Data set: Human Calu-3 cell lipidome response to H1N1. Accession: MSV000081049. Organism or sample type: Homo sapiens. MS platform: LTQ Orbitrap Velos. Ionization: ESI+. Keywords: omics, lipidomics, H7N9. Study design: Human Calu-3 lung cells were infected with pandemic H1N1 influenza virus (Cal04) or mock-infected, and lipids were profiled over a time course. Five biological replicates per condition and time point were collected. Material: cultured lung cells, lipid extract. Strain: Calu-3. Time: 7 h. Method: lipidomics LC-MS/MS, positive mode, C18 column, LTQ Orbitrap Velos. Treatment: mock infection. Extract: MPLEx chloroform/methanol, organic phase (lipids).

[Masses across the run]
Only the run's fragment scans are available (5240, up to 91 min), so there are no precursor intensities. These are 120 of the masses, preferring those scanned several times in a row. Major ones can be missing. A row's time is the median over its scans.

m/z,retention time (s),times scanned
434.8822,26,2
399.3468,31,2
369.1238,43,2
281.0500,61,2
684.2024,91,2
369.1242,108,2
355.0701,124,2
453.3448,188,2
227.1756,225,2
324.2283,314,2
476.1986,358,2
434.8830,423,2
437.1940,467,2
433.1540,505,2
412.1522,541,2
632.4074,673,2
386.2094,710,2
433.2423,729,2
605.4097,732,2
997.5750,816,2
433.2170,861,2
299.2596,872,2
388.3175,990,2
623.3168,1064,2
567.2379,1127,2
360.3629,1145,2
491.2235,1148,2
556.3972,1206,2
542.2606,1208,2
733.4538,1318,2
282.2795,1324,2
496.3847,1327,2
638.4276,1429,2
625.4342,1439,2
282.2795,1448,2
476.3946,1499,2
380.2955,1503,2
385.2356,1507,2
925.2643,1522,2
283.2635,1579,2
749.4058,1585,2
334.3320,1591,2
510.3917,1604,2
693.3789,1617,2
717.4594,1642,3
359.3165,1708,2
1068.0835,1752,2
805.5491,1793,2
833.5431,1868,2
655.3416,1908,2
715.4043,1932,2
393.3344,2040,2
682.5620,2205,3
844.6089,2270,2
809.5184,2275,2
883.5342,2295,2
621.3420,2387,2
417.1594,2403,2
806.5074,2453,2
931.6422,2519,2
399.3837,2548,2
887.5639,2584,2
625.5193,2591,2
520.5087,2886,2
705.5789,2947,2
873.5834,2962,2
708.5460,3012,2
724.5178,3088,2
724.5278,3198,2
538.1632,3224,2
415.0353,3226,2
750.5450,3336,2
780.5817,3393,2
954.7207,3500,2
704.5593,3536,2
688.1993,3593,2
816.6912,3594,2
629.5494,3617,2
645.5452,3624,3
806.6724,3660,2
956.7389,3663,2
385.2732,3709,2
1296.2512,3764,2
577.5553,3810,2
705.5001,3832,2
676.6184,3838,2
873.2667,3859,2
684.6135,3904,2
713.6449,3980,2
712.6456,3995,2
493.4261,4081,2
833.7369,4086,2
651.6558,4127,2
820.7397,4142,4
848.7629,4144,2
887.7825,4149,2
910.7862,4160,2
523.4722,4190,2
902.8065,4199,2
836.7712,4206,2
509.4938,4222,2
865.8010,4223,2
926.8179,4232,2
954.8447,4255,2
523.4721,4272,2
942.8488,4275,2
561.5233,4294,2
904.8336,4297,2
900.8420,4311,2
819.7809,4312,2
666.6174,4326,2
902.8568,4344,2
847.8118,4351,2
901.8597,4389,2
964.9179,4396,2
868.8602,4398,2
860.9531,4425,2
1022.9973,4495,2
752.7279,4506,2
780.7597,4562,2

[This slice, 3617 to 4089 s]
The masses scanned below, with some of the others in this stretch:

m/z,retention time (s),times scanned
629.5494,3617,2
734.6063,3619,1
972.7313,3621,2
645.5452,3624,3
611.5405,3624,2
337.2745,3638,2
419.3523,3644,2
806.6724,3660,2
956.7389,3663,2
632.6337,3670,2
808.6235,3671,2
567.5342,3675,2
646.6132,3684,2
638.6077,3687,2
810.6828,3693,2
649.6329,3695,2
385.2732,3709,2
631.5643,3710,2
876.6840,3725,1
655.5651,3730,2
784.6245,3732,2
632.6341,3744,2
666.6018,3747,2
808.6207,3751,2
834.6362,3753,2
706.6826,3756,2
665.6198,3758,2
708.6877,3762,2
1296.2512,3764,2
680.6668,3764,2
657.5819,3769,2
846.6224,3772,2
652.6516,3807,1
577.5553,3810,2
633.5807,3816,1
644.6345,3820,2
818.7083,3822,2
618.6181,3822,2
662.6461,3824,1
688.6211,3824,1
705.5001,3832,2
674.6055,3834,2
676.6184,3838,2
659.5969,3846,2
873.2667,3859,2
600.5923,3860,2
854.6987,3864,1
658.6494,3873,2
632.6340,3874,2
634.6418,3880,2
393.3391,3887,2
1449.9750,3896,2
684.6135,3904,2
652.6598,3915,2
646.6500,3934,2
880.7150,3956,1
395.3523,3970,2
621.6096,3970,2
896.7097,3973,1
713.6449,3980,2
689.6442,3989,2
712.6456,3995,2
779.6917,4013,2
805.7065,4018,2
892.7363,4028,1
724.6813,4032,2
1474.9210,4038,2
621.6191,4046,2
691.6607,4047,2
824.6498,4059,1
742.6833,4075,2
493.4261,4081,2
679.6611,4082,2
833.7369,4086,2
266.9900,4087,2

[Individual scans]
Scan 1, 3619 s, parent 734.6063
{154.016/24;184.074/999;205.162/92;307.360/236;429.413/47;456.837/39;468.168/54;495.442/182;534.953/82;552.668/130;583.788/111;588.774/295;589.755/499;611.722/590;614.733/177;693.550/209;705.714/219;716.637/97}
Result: Level 3: PC O-33:0 | C41H84NO7P | [M+H]+.
Fragment ions: 495.442 C31H59O4+; 184.074 C5H15NO4P+

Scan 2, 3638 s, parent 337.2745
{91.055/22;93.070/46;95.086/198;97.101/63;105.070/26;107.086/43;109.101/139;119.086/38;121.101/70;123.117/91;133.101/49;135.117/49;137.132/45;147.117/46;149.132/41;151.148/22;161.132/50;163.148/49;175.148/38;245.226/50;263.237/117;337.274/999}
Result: Probably MG 18:2, C21H38O4, as [M+H-H2O]+. (p = 0.72).
Fragment ions: 337.274 precursor; 263.237 C18H31O+; 245.226 C18H29+; 175.148 C13H19+; 163.148 C12H19+; 161.132 C12H17+; 151.148 C11H19+; 149.132 C11H17+; 147.117 C11H15+; 137.132 C10H17+; 135.117 C10H15+; 133.101 C10H13+; 123.117 C9H15+; 121.101 C9H13+; 119.086 C9H11+; 109.101 C8H13+; 107.086 C8H11+; 105.070 C8H9+; 97.101 C7H13+; 95.086 C7H11+; 93.070 C7H9+; 91.055 C7H7+

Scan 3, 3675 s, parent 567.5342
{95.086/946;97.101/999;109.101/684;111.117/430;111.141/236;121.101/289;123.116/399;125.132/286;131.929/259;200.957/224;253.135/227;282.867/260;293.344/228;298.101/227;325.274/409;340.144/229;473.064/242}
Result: Composition C36H71O4+; not identified further. (p = 0.93).
Fragment ions: 325.274 C20H37O3+; 125.132 C9H17+; 123.116 C9H15+; 121.101 C9H13+; 111.117 C8H15+; 109.101 C8H13+; 97.101 C7H13+; 95.086 C7H11+

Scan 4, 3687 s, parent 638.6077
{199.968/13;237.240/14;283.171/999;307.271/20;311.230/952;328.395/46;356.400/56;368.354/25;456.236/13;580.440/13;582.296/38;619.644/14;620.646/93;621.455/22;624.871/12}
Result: Ion formula probably C40H80NO4+.

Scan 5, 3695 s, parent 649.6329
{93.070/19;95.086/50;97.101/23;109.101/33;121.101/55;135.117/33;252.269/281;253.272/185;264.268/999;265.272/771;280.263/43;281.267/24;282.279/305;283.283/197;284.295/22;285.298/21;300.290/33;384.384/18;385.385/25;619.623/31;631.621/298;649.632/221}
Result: Tentatively the lipid Cer 42:2;O2 (C42H81NO3, [M+H]+). What was isolated is the M+1 isotope of that ion. (p = 0.57)

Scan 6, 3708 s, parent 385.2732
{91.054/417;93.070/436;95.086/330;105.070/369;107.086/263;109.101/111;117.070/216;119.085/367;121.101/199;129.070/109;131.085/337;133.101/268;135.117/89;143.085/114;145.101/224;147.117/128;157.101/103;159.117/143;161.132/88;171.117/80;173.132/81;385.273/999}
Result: Composition C25H37O3+; not identified further. (p = 1.00).
Fragment ions: 385.273 precursor; 173.132 C13H17+; 171.117 C13H15+; 161.132 C12H17+; 159.117 C12H15+; 157.101 C12H13+; 147.117 C11H15+; 145.101 C11H13+; 143.085 C11H11+; 135.117 C10H15+; 133.101 C10H13+; 131.085 C10H11+; 129.070 C10H9+; 121.101 C9H13+; 119.085 C9H11+; 117.070 C9H9+; 109.101 C8H13+; 107.086 C8H11+; 105.070 C8H9+; 95.086 C7H11+; 93.070 C7H9+; 91.054 C7H7+

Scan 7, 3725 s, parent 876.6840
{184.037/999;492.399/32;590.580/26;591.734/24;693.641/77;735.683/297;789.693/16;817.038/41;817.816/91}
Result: Tentatively the lipid PC 44:4 (C52H96NO8P, [M+H-H2O]+). (p = 0.53).
Fragment ions: 184.037 C4H11NO5P+

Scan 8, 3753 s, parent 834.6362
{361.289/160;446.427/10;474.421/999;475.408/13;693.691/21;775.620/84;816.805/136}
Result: Composition C49H89NO7P+; not identified further. (p = 0.91). Likely class: Glycerophospholipids. A better scan would help confirm this.
Fragment ions: 361.289 C27H37+

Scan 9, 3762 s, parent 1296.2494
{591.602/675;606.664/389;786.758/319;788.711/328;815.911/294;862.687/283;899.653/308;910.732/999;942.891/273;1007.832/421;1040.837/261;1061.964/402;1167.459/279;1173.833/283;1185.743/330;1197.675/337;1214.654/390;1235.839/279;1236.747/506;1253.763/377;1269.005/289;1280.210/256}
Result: Ion formula probably C84H163N2O6+. Another ion of the same compound would help confirm this. Some main peaks are unassigned, so the spectrum may be mixed.

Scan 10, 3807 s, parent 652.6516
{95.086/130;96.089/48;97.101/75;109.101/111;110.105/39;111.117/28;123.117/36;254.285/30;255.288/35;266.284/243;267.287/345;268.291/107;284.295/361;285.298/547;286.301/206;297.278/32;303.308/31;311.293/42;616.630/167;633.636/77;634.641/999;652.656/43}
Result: Ion formula probably C42H84NO3+. What was isolated is the M+2 isotope of that ion.

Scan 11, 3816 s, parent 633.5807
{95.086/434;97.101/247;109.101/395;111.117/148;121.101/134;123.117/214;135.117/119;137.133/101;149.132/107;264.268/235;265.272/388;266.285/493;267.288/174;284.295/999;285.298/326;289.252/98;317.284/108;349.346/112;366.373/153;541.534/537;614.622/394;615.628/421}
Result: Fragments with one fitting formula: 149.132 C11H17+, 137.133 C10H17+, 135.117 C10H15+, 123.117 C9H15+, 121.101 C9H13+, 111.117 C8H15+, 109.101 C8H13+, 97.101 C7H13+, 95.086 C7H11+. No confident formula. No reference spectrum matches.

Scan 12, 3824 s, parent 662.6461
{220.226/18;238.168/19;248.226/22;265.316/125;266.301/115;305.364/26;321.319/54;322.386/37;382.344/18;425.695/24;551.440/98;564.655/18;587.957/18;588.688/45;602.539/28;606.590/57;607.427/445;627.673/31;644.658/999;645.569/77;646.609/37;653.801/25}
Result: Ion formula probably C43H84NO3+. A better scan would help confirm this.

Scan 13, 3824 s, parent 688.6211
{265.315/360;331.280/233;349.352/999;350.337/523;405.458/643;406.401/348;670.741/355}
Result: Ion formula probably C42H83NNaO4+. Another ion of the same compound would help confirm this.

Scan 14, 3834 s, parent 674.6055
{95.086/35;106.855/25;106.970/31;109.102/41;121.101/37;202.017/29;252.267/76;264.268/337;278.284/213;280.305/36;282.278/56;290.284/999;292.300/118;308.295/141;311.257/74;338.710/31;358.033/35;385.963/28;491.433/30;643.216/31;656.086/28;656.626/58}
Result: Tentatively the lipid Cer 43:4;O3 (C43H79NO4, [M+H]+). (p = 0.69).
Fragment ions: 311.257 C19H35O3+; 308.295 C20H38NO+; 292.300 C20H38N+; 290.284 C20H36N+; 278.284 C19H36N+; 264.268 C18H34N+; 109.102 C8H13+

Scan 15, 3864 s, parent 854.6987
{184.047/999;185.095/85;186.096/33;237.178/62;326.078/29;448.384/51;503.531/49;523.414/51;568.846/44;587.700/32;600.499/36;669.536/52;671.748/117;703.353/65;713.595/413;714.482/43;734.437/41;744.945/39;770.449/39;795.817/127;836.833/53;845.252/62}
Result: Ion formula probably C50H97NO7P+. A better scan would help confirm this. Some main peaks are unassigned, so the spectrum may be mixed.

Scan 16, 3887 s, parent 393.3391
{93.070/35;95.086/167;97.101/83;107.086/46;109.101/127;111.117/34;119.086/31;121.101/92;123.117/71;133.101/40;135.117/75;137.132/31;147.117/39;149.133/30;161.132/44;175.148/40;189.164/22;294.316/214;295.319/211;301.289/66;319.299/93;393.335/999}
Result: Composition C25H45O3+; not identified further. (p = 0.93). Likely class: Glycerolipids.
Fragment ions: 393.335 precursor; 319.299 C22H39O+; 301.289 C22H37+; 189.164 C14H21+; 175.148 C13H19+; 161.132 C12H17+; 149.133 C11H17+; 147.117 C11H15+; 137.132 C10H17+; 135.117 C10H15+; 133.101 C10H13+; 123.117 C9H15+; 121.101 C9H13+; 119.086 C9H11+; 111.117 C8H15+; 109.101 C8H13+; 107.086 C8H11+; 97.101 C7H13+; 95.086 C7H11+; 93.070 C7H9+

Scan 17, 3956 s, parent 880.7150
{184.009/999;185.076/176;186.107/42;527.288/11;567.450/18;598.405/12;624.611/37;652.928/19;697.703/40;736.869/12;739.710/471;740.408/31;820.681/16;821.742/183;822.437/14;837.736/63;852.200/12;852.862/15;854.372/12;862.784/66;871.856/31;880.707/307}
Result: Ion formula probably C52H99NO7P+.

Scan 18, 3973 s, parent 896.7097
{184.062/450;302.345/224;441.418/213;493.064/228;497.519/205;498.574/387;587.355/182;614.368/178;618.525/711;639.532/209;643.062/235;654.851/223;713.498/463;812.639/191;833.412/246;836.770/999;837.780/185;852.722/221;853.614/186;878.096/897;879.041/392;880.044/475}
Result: Mass differences fit CO2 to 852.722. No confident formula. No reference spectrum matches.

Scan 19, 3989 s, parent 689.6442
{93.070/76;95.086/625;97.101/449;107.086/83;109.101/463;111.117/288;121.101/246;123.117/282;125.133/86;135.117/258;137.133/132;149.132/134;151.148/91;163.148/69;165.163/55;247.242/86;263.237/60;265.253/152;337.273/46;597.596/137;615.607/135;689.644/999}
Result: Ion formula probably C45H85O4+.
Fragment ions: 689.644 precursor; 615.607 C42H79O2+; 597.596 C42H77O+; 337.273 C21H37O3+; 265.253 C18H33O+; 263.237 C18H31O+; 247.242 C18H31+; 165.163 C12H21+; 163.148 C12H19+; 151.148 C11H19+; 149.132 C11H17+; 137.133 C10H17+; 135.117 C10H15+; 125.133 C9H17+; 123.117 C9H15+; 121.101 C9H13+; 111.117 C8H15+; 109.101 C8H13+; 107.086 C8H11+; 97.101 C7H13+; 95.086 C7H11+; 93.070 C7H9+

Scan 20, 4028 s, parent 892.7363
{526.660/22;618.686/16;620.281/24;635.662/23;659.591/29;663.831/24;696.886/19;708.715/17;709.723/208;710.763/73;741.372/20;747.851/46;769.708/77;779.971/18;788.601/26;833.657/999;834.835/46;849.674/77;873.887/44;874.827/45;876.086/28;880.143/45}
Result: Ion formula probably C57H98NO6+. A better scan would help confirm this.

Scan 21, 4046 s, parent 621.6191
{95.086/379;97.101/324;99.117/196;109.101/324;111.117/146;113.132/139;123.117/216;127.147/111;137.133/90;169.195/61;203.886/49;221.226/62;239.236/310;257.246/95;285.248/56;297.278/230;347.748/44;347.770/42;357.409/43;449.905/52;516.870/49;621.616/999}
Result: Ranked ion formulas (unconfirmed): C41H81O3+, score 0.56. The first would be C41H80O3 as [M+H]+. If C41H81O3+: peaks explained: 297.278 C19H37O2+, 221.226 C16H29+, 169.195 C12H25+, 137.133 C10H17+, 127.147 C9H19+, 123.117 C9H15+, 113.132 C8H17+, 111.117 C8H15+, 109.101 C8H13+, 99.117 C7H15+, 97.101 C7H13+, 95.086 C7H11+. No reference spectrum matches.

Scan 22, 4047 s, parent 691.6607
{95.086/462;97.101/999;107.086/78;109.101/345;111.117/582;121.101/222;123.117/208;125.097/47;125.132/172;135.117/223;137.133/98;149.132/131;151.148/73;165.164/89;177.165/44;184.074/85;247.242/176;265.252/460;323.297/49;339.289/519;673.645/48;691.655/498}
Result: Ion formula probably C45H87O4+. (p = 0.56).
Fragment ions: 691.655 precursor; 339.289 C21H39O3+; 265.252 C18H33O+; 247.242 C18H31+; 165.164 C12H21+; 151.148 C11H19+; 149.132 C11H17+; 137.133 C10H17+; 135.117 C10H15+; 125.132 C9H17+; 125.097 C8H13O+; 123.117 C9H15+; 121.101 C9H13+; 111.117 C8H15+; 109.101 C8H13+; 107.086 C8H11+; 97.101 C7H13+; 95.086 C7H11+

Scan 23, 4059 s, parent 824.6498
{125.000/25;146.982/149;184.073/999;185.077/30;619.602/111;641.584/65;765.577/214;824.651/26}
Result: Ion formula probably C46H92NNaO7P+. (p = 0.74). Likely class: Glycerophospholipids.
Fragment ions: 824.651 precursor; 765.577 C43H83NaO7P+; 146.982 C2H5NaO4P+

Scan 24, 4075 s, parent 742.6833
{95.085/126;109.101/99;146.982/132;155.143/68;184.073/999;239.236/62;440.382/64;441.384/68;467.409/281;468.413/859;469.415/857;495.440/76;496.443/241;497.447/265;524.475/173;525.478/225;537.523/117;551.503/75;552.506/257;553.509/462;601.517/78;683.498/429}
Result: Fragments with one fitting formula: 155.143 C10H19O+, 109.101 C8H13+, 95.085 C7H11+. No confident formula. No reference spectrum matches.

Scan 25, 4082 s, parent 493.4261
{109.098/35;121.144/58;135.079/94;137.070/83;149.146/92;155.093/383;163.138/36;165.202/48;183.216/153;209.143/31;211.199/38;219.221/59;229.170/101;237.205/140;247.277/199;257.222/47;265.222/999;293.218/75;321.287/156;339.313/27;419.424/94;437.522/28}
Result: Composition C31H57O4+; not identified further. A better scan would help confirm this.

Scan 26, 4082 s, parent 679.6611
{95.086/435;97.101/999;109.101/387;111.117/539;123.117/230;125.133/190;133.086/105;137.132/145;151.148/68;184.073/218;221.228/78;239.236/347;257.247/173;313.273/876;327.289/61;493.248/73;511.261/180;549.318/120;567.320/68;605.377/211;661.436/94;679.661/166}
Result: Ion formula probably C44H87O4+. (p = 0.58).
Fragment ions: 679.661 precursor; 327.289 C20H39O3+; 313.273 C19H37O3+; 257.247 C16H33O2+; 239.236 C16H31O+; 151.148 C11H19+; 137.132 C10H17+; 125.133 C9H17+; 123.117 C9H15+; 111.117 C8H15+; 109.101 C8H13+; 97.101 C7H13+; 95.086 C7H11+

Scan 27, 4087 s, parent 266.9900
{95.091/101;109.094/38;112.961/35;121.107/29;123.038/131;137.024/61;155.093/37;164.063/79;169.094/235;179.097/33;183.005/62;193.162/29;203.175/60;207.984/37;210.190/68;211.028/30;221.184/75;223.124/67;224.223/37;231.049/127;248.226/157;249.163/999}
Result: Likely inorganic or metal-containing ion. A better scan would help confirm this. (p = 0.78)

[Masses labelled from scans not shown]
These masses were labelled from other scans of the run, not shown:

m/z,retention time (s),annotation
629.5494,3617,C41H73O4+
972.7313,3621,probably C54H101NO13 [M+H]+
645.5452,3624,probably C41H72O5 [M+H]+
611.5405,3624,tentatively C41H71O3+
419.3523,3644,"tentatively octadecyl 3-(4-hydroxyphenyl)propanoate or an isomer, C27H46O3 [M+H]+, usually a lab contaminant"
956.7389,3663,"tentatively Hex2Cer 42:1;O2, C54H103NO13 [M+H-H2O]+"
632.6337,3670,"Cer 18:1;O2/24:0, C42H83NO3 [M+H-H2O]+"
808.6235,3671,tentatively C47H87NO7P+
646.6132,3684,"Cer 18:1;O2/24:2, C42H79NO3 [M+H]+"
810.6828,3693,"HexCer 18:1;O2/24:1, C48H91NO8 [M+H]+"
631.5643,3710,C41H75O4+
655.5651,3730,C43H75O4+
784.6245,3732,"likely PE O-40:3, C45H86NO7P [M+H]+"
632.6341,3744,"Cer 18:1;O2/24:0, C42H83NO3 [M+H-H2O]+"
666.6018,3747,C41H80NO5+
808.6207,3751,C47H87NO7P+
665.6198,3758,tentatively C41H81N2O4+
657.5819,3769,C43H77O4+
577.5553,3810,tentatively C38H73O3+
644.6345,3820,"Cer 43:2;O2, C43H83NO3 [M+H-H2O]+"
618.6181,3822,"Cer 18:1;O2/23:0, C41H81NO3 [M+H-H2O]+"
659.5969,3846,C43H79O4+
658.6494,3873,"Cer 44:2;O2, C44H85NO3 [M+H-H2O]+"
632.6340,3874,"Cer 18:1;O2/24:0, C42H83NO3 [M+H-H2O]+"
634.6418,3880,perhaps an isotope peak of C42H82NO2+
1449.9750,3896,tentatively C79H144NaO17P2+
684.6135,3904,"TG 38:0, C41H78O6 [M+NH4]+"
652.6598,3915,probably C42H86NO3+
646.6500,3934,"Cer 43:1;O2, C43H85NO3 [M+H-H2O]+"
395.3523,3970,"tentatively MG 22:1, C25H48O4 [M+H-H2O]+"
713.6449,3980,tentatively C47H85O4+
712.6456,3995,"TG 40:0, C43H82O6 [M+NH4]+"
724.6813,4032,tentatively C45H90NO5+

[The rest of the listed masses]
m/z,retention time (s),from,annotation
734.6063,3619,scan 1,"PC O-33:0, C41H84NO7P [M+H]+"
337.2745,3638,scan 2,"likely MG 18:2, C21H38O4 [M+H-H2O]+"
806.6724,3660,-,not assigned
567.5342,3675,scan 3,C36H71O4+
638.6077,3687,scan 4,tentatively C40H80NO4+
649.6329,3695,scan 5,perhaps an isotope peak of C42H82NO3+
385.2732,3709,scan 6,C25H37O3+
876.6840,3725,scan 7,"tentatively PC 44:4, C52H96NO8P [M+H-H2O]+"
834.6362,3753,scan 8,probably C49H89NO7P+
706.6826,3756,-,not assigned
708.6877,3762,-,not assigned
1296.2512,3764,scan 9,tentatively C84H163N2O6+ (the spectrum may be mixed)
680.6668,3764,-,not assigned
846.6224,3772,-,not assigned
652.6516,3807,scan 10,perhaps an isotope peak of C42H84NO3+
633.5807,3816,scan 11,not assigned
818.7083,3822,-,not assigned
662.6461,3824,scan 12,tentatively C43H84NO3+
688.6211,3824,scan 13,tentatively C42H83NNaO4+
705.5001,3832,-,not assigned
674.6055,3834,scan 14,"tentatively Cer 43:4;O3, C43H79NO4 [M+H]+"
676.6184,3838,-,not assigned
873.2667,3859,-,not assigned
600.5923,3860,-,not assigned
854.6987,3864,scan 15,tentatively C50H97NO7P+ (the spectrum may be mixed)
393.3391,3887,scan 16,C25H45O3+
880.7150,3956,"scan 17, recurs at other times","tentatively C52H99NO7P+ (perhaps background, or a peak's tail)"
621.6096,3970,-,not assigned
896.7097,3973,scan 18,not assigned
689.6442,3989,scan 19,tentatively C45H85O4+
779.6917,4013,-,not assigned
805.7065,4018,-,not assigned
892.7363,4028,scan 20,tentatively C57H98NO6+
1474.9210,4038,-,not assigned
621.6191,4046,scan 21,not assigned
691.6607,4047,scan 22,tentatively C45H87O4+
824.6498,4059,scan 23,tentatively C46H92NNaO7P+
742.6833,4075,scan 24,not assigned
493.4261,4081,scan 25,probably C31H57O4+
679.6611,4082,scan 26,tentatively C44H87O4+
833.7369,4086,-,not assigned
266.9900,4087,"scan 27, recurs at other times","probably an inorganic or metal-containing ion (perhaps background, or a peak's tail)"